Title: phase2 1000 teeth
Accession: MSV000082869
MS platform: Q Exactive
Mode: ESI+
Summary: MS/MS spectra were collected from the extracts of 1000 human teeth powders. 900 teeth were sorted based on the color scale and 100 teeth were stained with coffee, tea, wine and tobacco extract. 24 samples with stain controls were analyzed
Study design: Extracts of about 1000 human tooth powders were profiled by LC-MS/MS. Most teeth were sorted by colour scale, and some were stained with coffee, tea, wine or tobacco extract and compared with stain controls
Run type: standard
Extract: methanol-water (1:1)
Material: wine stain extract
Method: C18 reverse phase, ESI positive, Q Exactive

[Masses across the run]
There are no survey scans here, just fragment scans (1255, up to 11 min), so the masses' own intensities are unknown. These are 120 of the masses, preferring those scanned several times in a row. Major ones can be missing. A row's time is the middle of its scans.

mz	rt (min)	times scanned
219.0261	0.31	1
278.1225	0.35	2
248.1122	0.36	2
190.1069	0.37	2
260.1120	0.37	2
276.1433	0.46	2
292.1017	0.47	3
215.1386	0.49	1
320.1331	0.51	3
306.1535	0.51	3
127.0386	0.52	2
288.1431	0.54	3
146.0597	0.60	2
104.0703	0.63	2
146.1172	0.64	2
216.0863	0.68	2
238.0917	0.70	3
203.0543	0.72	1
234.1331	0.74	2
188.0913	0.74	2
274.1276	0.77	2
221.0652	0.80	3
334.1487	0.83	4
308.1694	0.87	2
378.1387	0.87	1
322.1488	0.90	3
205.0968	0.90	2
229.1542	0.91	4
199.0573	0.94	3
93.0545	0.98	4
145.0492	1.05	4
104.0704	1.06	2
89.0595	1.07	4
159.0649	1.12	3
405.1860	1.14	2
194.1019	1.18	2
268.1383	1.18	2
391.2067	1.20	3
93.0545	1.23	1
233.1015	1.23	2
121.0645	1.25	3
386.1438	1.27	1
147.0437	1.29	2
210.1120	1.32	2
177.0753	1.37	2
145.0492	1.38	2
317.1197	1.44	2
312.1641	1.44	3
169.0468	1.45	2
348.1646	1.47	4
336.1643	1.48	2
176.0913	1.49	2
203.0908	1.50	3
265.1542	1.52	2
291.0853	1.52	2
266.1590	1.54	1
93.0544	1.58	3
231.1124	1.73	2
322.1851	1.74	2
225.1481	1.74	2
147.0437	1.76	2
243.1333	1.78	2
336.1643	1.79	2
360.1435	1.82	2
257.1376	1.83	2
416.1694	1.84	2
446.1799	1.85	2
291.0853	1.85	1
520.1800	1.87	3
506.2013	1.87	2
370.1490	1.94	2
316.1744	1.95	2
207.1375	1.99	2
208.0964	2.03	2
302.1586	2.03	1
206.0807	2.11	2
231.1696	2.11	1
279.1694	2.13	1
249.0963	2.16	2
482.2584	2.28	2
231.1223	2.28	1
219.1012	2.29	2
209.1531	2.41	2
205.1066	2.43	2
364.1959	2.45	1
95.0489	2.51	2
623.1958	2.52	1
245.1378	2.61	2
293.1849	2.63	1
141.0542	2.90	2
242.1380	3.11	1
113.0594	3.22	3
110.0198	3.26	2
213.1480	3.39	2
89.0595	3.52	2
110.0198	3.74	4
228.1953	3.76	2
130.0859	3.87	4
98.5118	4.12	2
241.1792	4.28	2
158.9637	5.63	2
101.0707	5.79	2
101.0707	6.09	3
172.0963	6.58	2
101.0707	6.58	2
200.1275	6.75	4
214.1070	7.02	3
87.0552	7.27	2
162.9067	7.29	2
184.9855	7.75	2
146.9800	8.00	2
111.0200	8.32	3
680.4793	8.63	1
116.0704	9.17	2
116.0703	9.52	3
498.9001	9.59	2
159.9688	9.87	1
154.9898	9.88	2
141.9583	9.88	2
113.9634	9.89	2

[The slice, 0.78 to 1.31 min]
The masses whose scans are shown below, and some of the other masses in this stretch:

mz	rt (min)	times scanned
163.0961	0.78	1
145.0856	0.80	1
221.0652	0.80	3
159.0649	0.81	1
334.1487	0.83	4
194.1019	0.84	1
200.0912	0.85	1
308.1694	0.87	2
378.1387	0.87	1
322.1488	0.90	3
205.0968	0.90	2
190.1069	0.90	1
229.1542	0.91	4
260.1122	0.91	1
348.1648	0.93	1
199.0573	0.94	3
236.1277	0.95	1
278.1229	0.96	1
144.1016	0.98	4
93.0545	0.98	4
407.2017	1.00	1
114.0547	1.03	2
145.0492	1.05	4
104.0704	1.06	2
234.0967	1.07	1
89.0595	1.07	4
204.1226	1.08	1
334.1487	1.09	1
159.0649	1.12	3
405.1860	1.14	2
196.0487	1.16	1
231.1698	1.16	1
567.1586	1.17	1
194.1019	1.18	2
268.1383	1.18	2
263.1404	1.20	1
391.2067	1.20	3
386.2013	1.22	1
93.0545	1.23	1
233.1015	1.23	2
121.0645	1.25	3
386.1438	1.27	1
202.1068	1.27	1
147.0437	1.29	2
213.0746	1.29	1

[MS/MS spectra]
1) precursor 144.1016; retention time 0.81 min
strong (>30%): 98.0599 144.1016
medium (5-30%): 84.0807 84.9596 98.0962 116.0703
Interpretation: The ion is C7H14NO2+. Estimated probability 1.00.
Annotated peaks: 144.1016 C7H14NO2+ precursor; 116.0703 C5H10NO2+; 98.0962 C6H12N+; 98.0599 C5H8NO+; 84.0807 C5H10N+

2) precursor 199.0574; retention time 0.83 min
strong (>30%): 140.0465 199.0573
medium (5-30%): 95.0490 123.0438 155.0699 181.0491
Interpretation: Ion C7H12NaO5+, likely [M+Na]+ of C7H12O5; structure open. Another ion of the same compound would help confirm this. Estimated probability 0.92.
Annotated peaks: 199.0573 C7H12NaO5+ precursor; 140.0465 C7H8O3+•; 123.0438 C7H7O2+; 95.0490 C6H7O+

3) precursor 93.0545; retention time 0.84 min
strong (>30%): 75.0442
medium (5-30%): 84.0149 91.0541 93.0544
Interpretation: [M+H]+ of C3H8O3; best candidate, uncertain: Glycerol, OCC(O)CO. Estimated probability 0.70. Class: Organooxygen compounds.
Ranked candidates for C3H8O3 [M+H]+: Glycerol, OCC(O)CO, p=70%; none of these, p=30%
Annotated peaks: 93.0544 C3H9O3+ precursor; 75.0442 C3H7O2+

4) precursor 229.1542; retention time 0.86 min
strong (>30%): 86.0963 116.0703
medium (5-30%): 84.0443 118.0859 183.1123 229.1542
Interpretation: Tentatively H-Ile-Pro-OH, CCC(C)C(N)C(=O)N1CCCC1C(=O)O or a related isomer (C11H20N2O3, [M+H]+). Estimated probability 0.51. Class: Carboxylic acids and derivatives.
Ranked candidates for C11H20N2O3 [M+H]+: H-Ile-Pro-OH, CCC(C)C(N)C(=O)N1CCCC1C(=O)O, p=18%; Leucylproline, CC(C)CC(N)C(=O)N1CCCC1C(=O)O, p=14%; none of these, p=68%
Annotated peaks: 229.1542 C11H21N2O3+ precursor; 183.1123 C9H15N2O2+; 118.0859 C5H12NO2+; 116.0703 C5H10NO2+; 86.0963 C5H12N+; 84.0443 C4H6NO+

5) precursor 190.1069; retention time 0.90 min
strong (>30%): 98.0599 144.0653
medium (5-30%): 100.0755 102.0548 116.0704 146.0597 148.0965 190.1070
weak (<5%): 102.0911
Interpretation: The ion is C8H16NO4+. Estimated probability 1.00. Class: Carboxylic acids and derivatives.
Annotated peaks: 190.1070 C8H16NO4+ precursor; 148.0965 C6H14NO3+; 144.0653 C6H10NO3+; 116.0704 C5H10NO2+; 102.0911 C5H12NO+; 102.0548 C4H8NO2+; 100.0755 C5H10NO+; 98.0599 C5H8NO+

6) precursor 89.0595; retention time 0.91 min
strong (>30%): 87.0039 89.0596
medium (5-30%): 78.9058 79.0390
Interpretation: Tentative composition C4H9O2+.

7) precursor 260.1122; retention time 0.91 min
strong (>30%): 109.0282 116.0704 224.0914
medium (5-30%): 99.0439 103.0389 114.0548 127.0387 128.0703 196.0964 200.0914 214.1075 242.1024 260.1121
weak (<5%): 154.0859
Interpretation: The ion is C11H18NO6+. Estimated probability 1.00. Class: Carboxylic acids and derivatives.
Annotated peaks: 260.1121 C11H18NO6+ precursor; 242.1024 C11H16NO5+; 224.0914 C11H14NO4+; 214.1075 C10H16NO4+; 200.0914 C9H14NO4+; 196.0964 C10H14NO3+; 154.0859 C8H12NO2+; 128.0703 C6H10NO2+; 127.0387 C6H7O3+; 116.0704 C5H10NO2+; 114.0548 C5H8NO2+; 109.0282 C6H5O2+; 103.0389 C4H7O3+; 99.0439 C5H7O2+

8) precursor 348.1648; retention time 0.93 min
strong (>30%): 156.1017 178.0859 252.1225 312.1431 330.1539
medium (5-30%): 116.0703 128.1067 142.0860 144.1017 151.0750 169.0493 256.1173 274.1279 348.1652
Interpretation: The ion is C15H26NO8+. Estimated probability 0.98.
Annotated peaks: 348.1652 C15H26NO8+ precursor; 330.1539 C15H24NO7+; 312.1431 C15H22NO6+; 274.1279 C12H20NO6+; 256.1173 C12H18NO5+; 252.1225 C13H18NO4+; 178.0859 C10H12NO2+; 169.0493 C8H9O4+; 156.1017 C8H14NO2+; 151.0750 C9H11O2+; 144.1017 C7H14NO2+; 142.0860 C7H12NO2+; 128.1067 C7H14NO+; 116.0703 C5H10NO2+

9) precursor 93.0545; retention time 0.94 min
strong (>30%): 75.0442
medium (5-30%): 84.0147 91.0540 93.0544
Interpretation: [M+H]+ of C3H8O3; best candidate, uncertain: Glycerol, OCC(O)CO. Estimated probability 0.70. Class: Organooxygen compounds.
Ranked candidates for C3H8O3 [M+H]+: Glycerol, OCC(O)CO, p=70%; none of these, p=30%
Annotated peaks: 93.0544 C3H9O3+ precursor; 75.0442 C3H7O2+

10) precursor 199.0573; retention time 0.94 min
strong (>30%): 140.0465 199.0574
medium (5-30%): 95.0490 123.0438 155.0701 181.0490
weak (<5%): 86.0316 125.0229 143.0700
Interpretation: Ion C7H12NaO5+, likely [M+Na]+ of C7H12O5; structure open. Another ion of the same compound would help confirm this. Estimated probability 0.85.
Annotated peaks: 199.0574 C7H12NaO5+ precursor; 140.0465 C7H8O3+•; 125.0229 C6H5O3+; 123.0438 C7H7O2+; 95.0490 C6H7O+

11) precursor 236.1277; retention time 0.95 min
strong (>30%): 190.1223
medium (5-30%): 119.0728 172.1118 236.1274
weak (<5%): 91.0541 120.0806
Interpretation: Ion C13H18NO3+, likely [M+H]+ of C13H17NO3; structure open. Estimated probability 1.00. Class: Carboxylic acids and derivatives.
Ranked candidates for C13H17NO3 [M+H]+: CC(=O)C(C)NC(Cc1ccccc1)C(=O)O (in silico), p=19%; none of these, p=81%
Annotated peaks: 236.1274 C13H18NO3+ precursor; 190.1223 C12H16NO+; 172.1118 C12H14N+; 120.0806 C8H10N+; 119.0728 C8H9N+•; 91.0541 C7H7+

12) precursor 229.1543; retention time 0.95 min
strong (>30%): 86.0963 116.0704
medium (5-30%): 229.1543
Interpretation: Tentatively H-Ile-Pro-OH, CCC(C)C(N)C(=O)N1CCCC1C(=O)O or a related isomer (C11H20N2O3, [M+H]+). Estimated probability 0.51. Class: Carboxylic acids and derivatives.
Ranked candidates for C11H20N2O3 [M+H]+: H-Ile-Pro-OH, CCC(C)C(N)C(=O)N1CCCC1C(=O)O, p=18%; Leucylproline, CC(C)CC(N)C(=O)N1CCCC1C(=O)O, p=14%; none of these, p=68%
Annotated peaks: 229.1543 C11H21N2O3+ precursor; 116.0704 C5H10NO2+; 86.0963 C5H12N+

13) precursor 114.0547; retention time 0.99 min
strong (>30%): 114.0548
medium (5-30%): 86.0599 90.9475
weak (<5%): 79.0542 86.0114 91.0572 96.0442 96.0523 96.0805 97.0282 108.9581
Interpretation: Ion C5H8NO2+, likely [M+H]+ of C5H7NO2; structure open.

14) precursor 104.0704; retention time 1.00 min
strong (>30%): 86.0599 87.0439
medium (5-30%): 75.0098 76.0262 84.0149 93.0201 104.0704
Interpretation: [M+H]+ of C4H9NO2; best candidate, uncertain: gamma-Aminobutyric acid, NCCCC(=O)O. Estimated probability 0.61.
Ranked candidates for C4H9NO2 [M+H]+: gamma-Aminobutyric acid, NCCCC(=O)O, p=61%; HBA, CC(O)CC(N)=O, p=6%; 3-amino-2-hydroxybutanal, CC(N)C(O)C=O, p=6%; none of these, p=27%
Annotated peaks: 104.0704 C4H10NO2+ precursor; 87.0439 C4H7O2+; 86.0599 C4H8NO+

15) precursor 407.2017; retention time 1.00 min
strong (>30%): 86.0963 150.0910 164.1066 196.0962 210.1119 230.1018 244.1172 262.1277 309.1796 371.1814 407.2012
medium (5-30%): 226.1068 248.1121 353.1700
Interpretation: Ion C17H31N2O9+, likely [M+H]+ of C17H30N2O9; structure open. Estimated probability 0.96. Class: Carboxylic acids and derivatives.
Annotated peaks: 407.2012 C17H31N2O9+ precursor; 371.1814 C17H27N2O7+; 353.1700 C17H25N2O6+; 309.1796 C16H25N2O4+; 262.1277 C11H20NO6+; 248.1121 C10H18NO6+; 244.1172 C11H18NO5+; 230.1018 C10H16NO5+; 226.1068 C11H16NO4+; 210.1119 C11H16NO3+; 196.0962 C10H14NO3+; 164.1066 C10H14NO+; 150.0910 C9H12NO+; 86.0963 C5H12N+

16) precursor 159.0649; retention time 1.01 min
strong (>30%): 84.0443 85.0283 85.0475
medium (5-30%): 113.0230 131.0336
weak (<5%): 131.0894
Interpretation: Ion C7H11O4+, likely [M+H]+ of C7H10O4; structure open. Much of the strong signal is not assigned to this ion.

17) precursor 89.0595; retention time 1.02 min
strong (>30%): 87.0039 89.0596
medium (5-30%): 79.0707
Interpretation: The ion is C4H9O2+. A better scan would help confirm this.

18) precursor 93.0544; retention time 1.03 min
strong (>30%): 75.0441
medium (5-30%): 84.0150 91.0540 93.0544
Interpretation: [M+H]+ of C3H8O3; best candidate, uncertain: Glycerol, OCC(O)CO. Estimated probability 0.70. Class: Organooxygen compounds.
Ranked candidates for C3H8O3 [M+H]+: Glycerol, OCC(O)CO, p=70%; none of these, p=30%
Annotated peaks: 93.0544 C3H9O3+ precursor; 75.0441 C3H7O2+

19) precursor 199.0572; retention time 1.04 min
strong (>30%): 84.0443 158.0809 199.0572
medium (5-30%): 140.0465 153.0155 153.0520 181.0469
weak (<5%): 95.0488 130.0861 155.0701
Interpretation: The ion is C7H12NaO5+. Another ion of the same compound would help confirm this.

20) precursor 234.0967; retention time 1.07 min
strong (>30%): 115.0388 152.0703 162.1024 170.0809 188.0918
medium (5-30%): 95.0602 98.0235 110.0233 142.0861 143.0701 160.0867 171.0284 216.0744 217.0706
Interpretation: Ion C9H16NO6+, likely [M+H]+ of C9H15NO6; structure open. Estimated probability 0.96. Class: Carboxylic acids and derivatives.
Ranked candidates for C9H15NO6 [M+H]+: CC(C)C(NC(=O)C(O)CC(=O)O)C(=O)O, p=33%; CC(C)C(NC(=O)CC(O)C(=O)O)C(=O)O, p=11%; 2-[(1-carboxy-2-methylpropyl)amino]butanedioic acid, CC(C)C(NC(CC(=O)O)C(=O)O)C(=O)O, p=4%; none of these, p=52%
Annotated peaks: 217.0706 C9H13O6+; 188.0918 C8H14NO4+; 171.0284 C7H7O5+; 170.0809 C8H12NO3+; 152.0703 C8H10NO2+; 143.0701 C7H11O3+; 142.0861 C7H12NO2+; 115.0388 C5H7O3+; 110.0233 C5H4NO2+; 98.0235 C4H4NO2+

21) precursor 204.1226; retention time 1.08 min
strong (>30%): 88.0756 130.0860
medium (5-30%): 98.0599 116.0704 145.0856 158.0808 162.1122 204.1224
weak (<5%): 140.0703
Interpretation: The ion is C9H18NO4+. Estimated probability 0.99. Class: Carboxylic acids and derivatives.
Annotated peaks: 204.1224 C9H18NO4+ precursor; 162.1122 C7H16NO3+; 158.0808 C7H12NO3+; 145.0856 C7H13O3+; 140.0703 C7H10NO2+; 130.0860 C6H12NO2+; 116.0704 C5H10NO2+; 98.0599 C5H8NO+; 88.0756 C4H10NO+

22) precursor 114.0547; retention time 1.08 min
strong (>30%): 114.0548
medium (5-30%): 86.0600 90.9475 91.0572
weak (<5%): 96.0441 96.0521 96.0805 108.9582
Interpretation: Ion C5H8NO2+, likely [M+H]+ of C5H7NO2; structure open.

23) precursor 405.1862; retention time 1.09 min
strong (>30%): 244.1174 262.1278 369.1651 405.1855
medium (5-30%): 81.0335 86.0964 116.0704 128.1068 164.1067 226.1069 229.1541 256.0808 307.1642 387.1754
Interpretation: Ion C17H29N2O9+, likely [M+H]+ of C17H28N2O9; structure open. Estimated probability 0.93. Class: Carboxylic acids and derivatives.
Annotated peaks: 405.1855 C17H29N2O9+ precursor; 387.1754 C17H27N2O8+; 369.1651 C17H25N2O7+; 307.1642 C16H23N2O4+; 262.1278 C11H20NO6+; 256.0808 C11H14NO6+; 244.1174 C11H18NO5+; 229.1541 C11H21N2O3+; 226.1069 C11H16NO4+; 164.1067 C10H14NO+; 128.1068 C7H14NO+; 116.0704 C5H10NO2+; 86.0964 C5H12N+; 81.0335 C5H5O+

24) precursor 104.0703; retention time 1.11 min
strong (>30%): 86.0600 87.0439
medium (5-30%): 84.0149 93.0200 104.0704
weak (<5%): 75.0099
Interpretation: [M+H]+ of C4H9NO2; best candidate, uncertain: gamma-Aminobutyric acid, NCCCC(=O)O. Estimated probability 0.59.
Ranked candidates for C4H9NO2 [M+H]+: gamma-Aminobutyric acid, NCCCC(=O)O, p=59%; 3-amino-2-hydroxybutanal, CC(N)C(O)C=O, p=8%; HBA, CC(O)CC(N)=O, p=8%; none of these, p=25%
Annotated peaks: 104.0704 C4H10NO2+ precursor; 87.0439 C4H7O2+; 86.0600 C4H8NO+

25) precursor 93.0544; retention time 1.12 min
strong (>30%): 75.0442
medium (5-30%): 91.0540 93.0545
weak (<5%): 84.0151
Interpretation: [M+H]+ of C3H8O3; best candidate, uncertain: Glycerol, OCC(O)CO. Estimated probability 0.70. Class: Organooxygen compounds.
Ranked candidates for C3H8O3 [M+H]+: Glycerol, OCC(O)CO, p=70%; none of these, p=30%
Annotated peaks: 93.0545 C3H9O3+ precursor; 75.0442 C3H7O2+

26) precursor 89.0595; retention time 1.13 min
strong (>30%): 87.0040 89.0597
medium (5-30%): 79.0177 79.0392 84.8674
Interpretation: Tentative composition C4H9O2+. A better scan would help confirm this.

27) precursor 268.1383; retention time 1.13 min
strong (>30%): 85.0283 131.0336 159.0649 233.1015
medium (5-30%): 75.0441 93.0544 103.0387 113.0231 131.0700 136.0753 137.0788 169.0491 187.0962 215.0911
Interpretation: Ion C10H22NO7+, likely [M+NH4]+ of C10H18O7; structure open. Estimated probability 0.99.
Annotated peaks: 233.1015 C10H17O6+; 215.0911 C10H15O5+; 187.0962 C9H15O4+; 169.0491 C8H9O4+; 159.0649 C7H11O4+; 131.0700 C6H11O3+; 131.0336 C5H7O4+; 113.0231 C5H5O3+; 103.0387 C4H7O3+; 93.0544 C3H9O3+; 85.0283 C4H5O2+; 75.0441 C3H7O2+

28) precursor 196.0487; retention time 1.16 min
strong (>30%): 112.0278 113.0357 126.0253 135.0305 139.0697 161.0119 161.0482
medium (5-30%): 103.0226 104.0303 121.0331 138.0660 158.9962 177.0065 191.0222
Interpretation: Losses from the precursor: H2O + NH3 to 161.0119.

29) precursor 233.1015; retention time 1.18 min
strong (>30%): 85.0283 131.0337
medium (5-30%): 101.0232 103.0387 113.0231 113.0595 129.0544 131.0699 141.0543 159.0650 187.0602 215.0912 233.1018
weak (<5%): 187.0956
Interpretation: Comes out with scan 27, and the two masses fit one molecule, C10H18O7, as [M+NH4]+ there and [M+H-H2O]+ here. That would make the ion C10H17O6+.
Annotated peaks: 233.1018 C10H17O6+ precursor; 215.0912 C10H15O5+; 187.0956 C9H15O4+; 187.0602 C8H11O5+; 159.0650 C7H11O4+; 141.0543 C7H9O3+; 131.0699 C6H11O3+; 131.0337 C5H7O4+; 129.0544 C6H9O3+; 113.0595 C6H9O2+; 113.0231 C5H5O3+; 103.0387 C4H7O3+; 101.0232 C4H5O3+; 85.0283 C4H5O2+

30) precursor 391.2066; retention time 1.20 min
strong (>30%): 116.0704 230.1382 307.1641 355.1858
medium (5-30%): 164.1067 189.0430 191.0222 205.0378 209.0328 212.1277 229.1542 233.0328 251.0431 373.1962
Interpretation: Ion C17H31N2O8+, likely [M+H]+ of C17H30N2O8; structure open. Estimated probability 0.94. Class: Carboxylic acids and derivatives.
Ranked candidates for C17H30N2O8 [M+H]+: CC(C)CC(NCC(=O)C(O)C(O)C(O)CO)C(=O)N1CCCC1C(=O)O (in silico), p=15%; none of these, p=85%
Annotated peaks: 373.1962 C17H29N2O7+; 355.1858 C17H27N2O6+; 307.1641 C16H23N2O4+; 230.1382 C11H20NO4+; 229.1542 C11H21N2O3+; 212.1277 C11H18NO3+; 164.1067 C10H14NO+; 116.0704 C5H10NO2+

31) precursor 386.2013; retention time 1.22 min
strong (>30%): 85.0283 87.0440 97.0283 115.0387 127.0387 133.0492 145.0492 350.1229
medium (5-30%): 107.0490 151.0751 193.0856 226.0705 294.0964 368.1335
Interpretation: Ion C15H32NO10+, likely [M+NH4]+ of C15H28O10; structure open. Estimated probability 0.92.
Ranked candidates for C15H28O10 [M+NH4]+: CCCCOC1OC(COC2OCC(O)C(O)C2O)C(O)C(O)C1O (in silico), p=7%; CCC(C)OC1OC(COC2OCC(O)C(O)C2O)C(O)C(O)C1O (in silico), p=5%; CC(C)COC1OC(COC2OCC(O)C(O)C2O)C(O)C(O)C1O (in silico), p=4%; none of these, p=84%
Annotated peaks: 193.0856 C11H13O3+; 151.0751 C9H11O2+; 145.0492 C6H9O4+; 133.0492 C5H9O4+; 127.0387 C6H7O3+; 115.0387 C5H7O3+; 107.0490 C7H7O+; 97.0283 C5H5O2+; 87.0440 C4H7O2+; 85.0283 C4H5O2+

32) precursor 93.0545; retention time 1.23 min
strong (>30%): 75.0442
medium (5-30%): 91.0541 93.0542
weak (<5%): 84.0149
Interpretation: [M+H]+ of C3H8O3; best candidate, uncertain: Glycerol, OCC(O)CO. Estimated probability 0.70. Class: Organooxygen compounds.
Ranked candidates for C3H8O3 [M+H]+: Glycerol, OCC(O)CO, p=70%; none of these, p=30%
Annotated peaks: 93.0542 C3H9O3+ precursor; 75.0442 C3H7O2+

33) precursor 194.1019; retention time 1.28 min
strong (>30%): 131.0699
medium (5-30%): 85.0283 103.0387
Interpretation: The ion is C7H16NO5+. Estimated probability 1.00.
Annotated peaks: 131.0699 C6H11O3+; 103.0387 C4H7O3+; 85.0283 C4H5O2+

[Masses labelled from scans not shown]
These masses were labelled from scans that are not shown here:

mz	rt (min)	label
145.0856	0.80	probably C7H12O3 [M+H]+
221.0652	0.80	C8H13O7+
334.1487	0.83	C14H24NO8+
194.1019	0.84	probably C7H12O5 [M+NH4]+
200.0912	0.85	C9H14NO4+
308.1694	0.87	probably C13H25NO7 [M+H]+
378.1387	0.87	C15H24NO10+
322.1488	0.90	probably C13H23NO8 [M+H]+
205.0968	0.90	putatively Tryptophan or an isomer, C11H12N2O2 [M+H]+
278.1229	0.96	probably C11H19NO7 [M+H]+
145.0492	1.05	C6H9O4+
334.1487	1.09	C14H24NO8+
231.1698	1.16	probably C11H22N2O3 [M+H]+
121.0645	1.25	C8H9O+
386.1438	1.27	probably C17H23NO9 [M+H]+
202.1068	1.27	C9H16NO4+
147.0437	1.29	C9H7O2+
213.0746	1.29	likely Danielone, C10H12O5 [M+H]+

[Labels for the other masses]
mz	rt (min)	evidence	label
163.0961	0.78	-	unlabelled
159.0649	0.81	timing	probably [M+H-H2O]+ of the molecule that gives 194.1019 (C7H12O5)
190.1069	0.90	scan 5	C8H16NO4+
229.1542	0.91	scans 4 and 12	tentatively H-Ile-Pro-OH or an isomer, C11H20N2O3 [M+H]+
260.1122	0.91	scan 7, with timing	probably [M+H-H2O]+ of the molecule that gives 278.1229 (C11H19NO7)
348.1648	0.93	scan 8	C15H26NO8+
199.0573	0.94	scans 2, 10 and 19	probably C7H12O5 [M+Na]+
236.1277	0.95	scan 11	probably C13H17NO3 [M+H]+
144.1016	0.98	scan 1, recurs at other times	C7H14NO2+ (perhaps background, or a peak's tail)
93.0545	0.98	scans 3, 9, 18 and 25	tentatively Glycerol, C3H8O3 [M+H]+
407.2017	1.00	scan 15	probably C17H30N2O9 [M+H]+
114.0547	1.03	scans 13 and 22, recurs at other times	probably C5H7NO2 [M+H]+ (perhaps background, or a peak's tail)
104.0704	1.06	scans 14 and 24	tentatively gamma-Aminobutyric acid, C4H9NO2 [M+H]+
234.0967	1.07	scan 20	probably C9H15NO6 [M+H]+
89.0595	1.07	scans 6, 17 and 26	tentatively C4H9O2+
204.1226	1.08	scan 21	C9H18NO4+
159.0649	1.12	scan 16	probably C7H10O4 [M+H]+ (the spectrum may be mixed)
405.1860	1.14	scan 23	probably C17H28N2O9 [M+H]+
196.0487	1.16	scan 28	unlabelled
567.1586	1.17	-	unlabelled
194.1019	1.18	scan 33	C7H16NO5+
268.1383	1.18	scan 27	probably C10H18O7 [M+NH4]+
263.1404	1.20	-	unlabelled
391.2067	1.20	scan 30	probably C17H30N2O8 [M+H]+
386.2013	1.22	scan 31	probably C15H28O10 [M+NH4]+
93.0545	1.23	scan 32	tentatively Glycerol, C3H8O3 [M+H]+
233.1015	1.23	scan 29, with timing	probably [M+H-H2O]+ of the molecule that gives 268.1383 (C10H18O7)

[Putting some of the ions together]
- At 0.84 min, 2 masses probably come from one molecule, C7H12O5: 194.1019 [M+NH4]+ and 159.0649 [M+H-H2O]+.
- At 0.96 min, 2 masses probably come from one molecule, C11H19NO7: 278.1229 [M+H]+ and 260.1122 [M+H-H2O]+.
- At 1.18 min, 2 masses probably come from one molecule, C10H18O7: 268.1383 [M+NH4]+ and 233.1015 [M+H-H2O]+.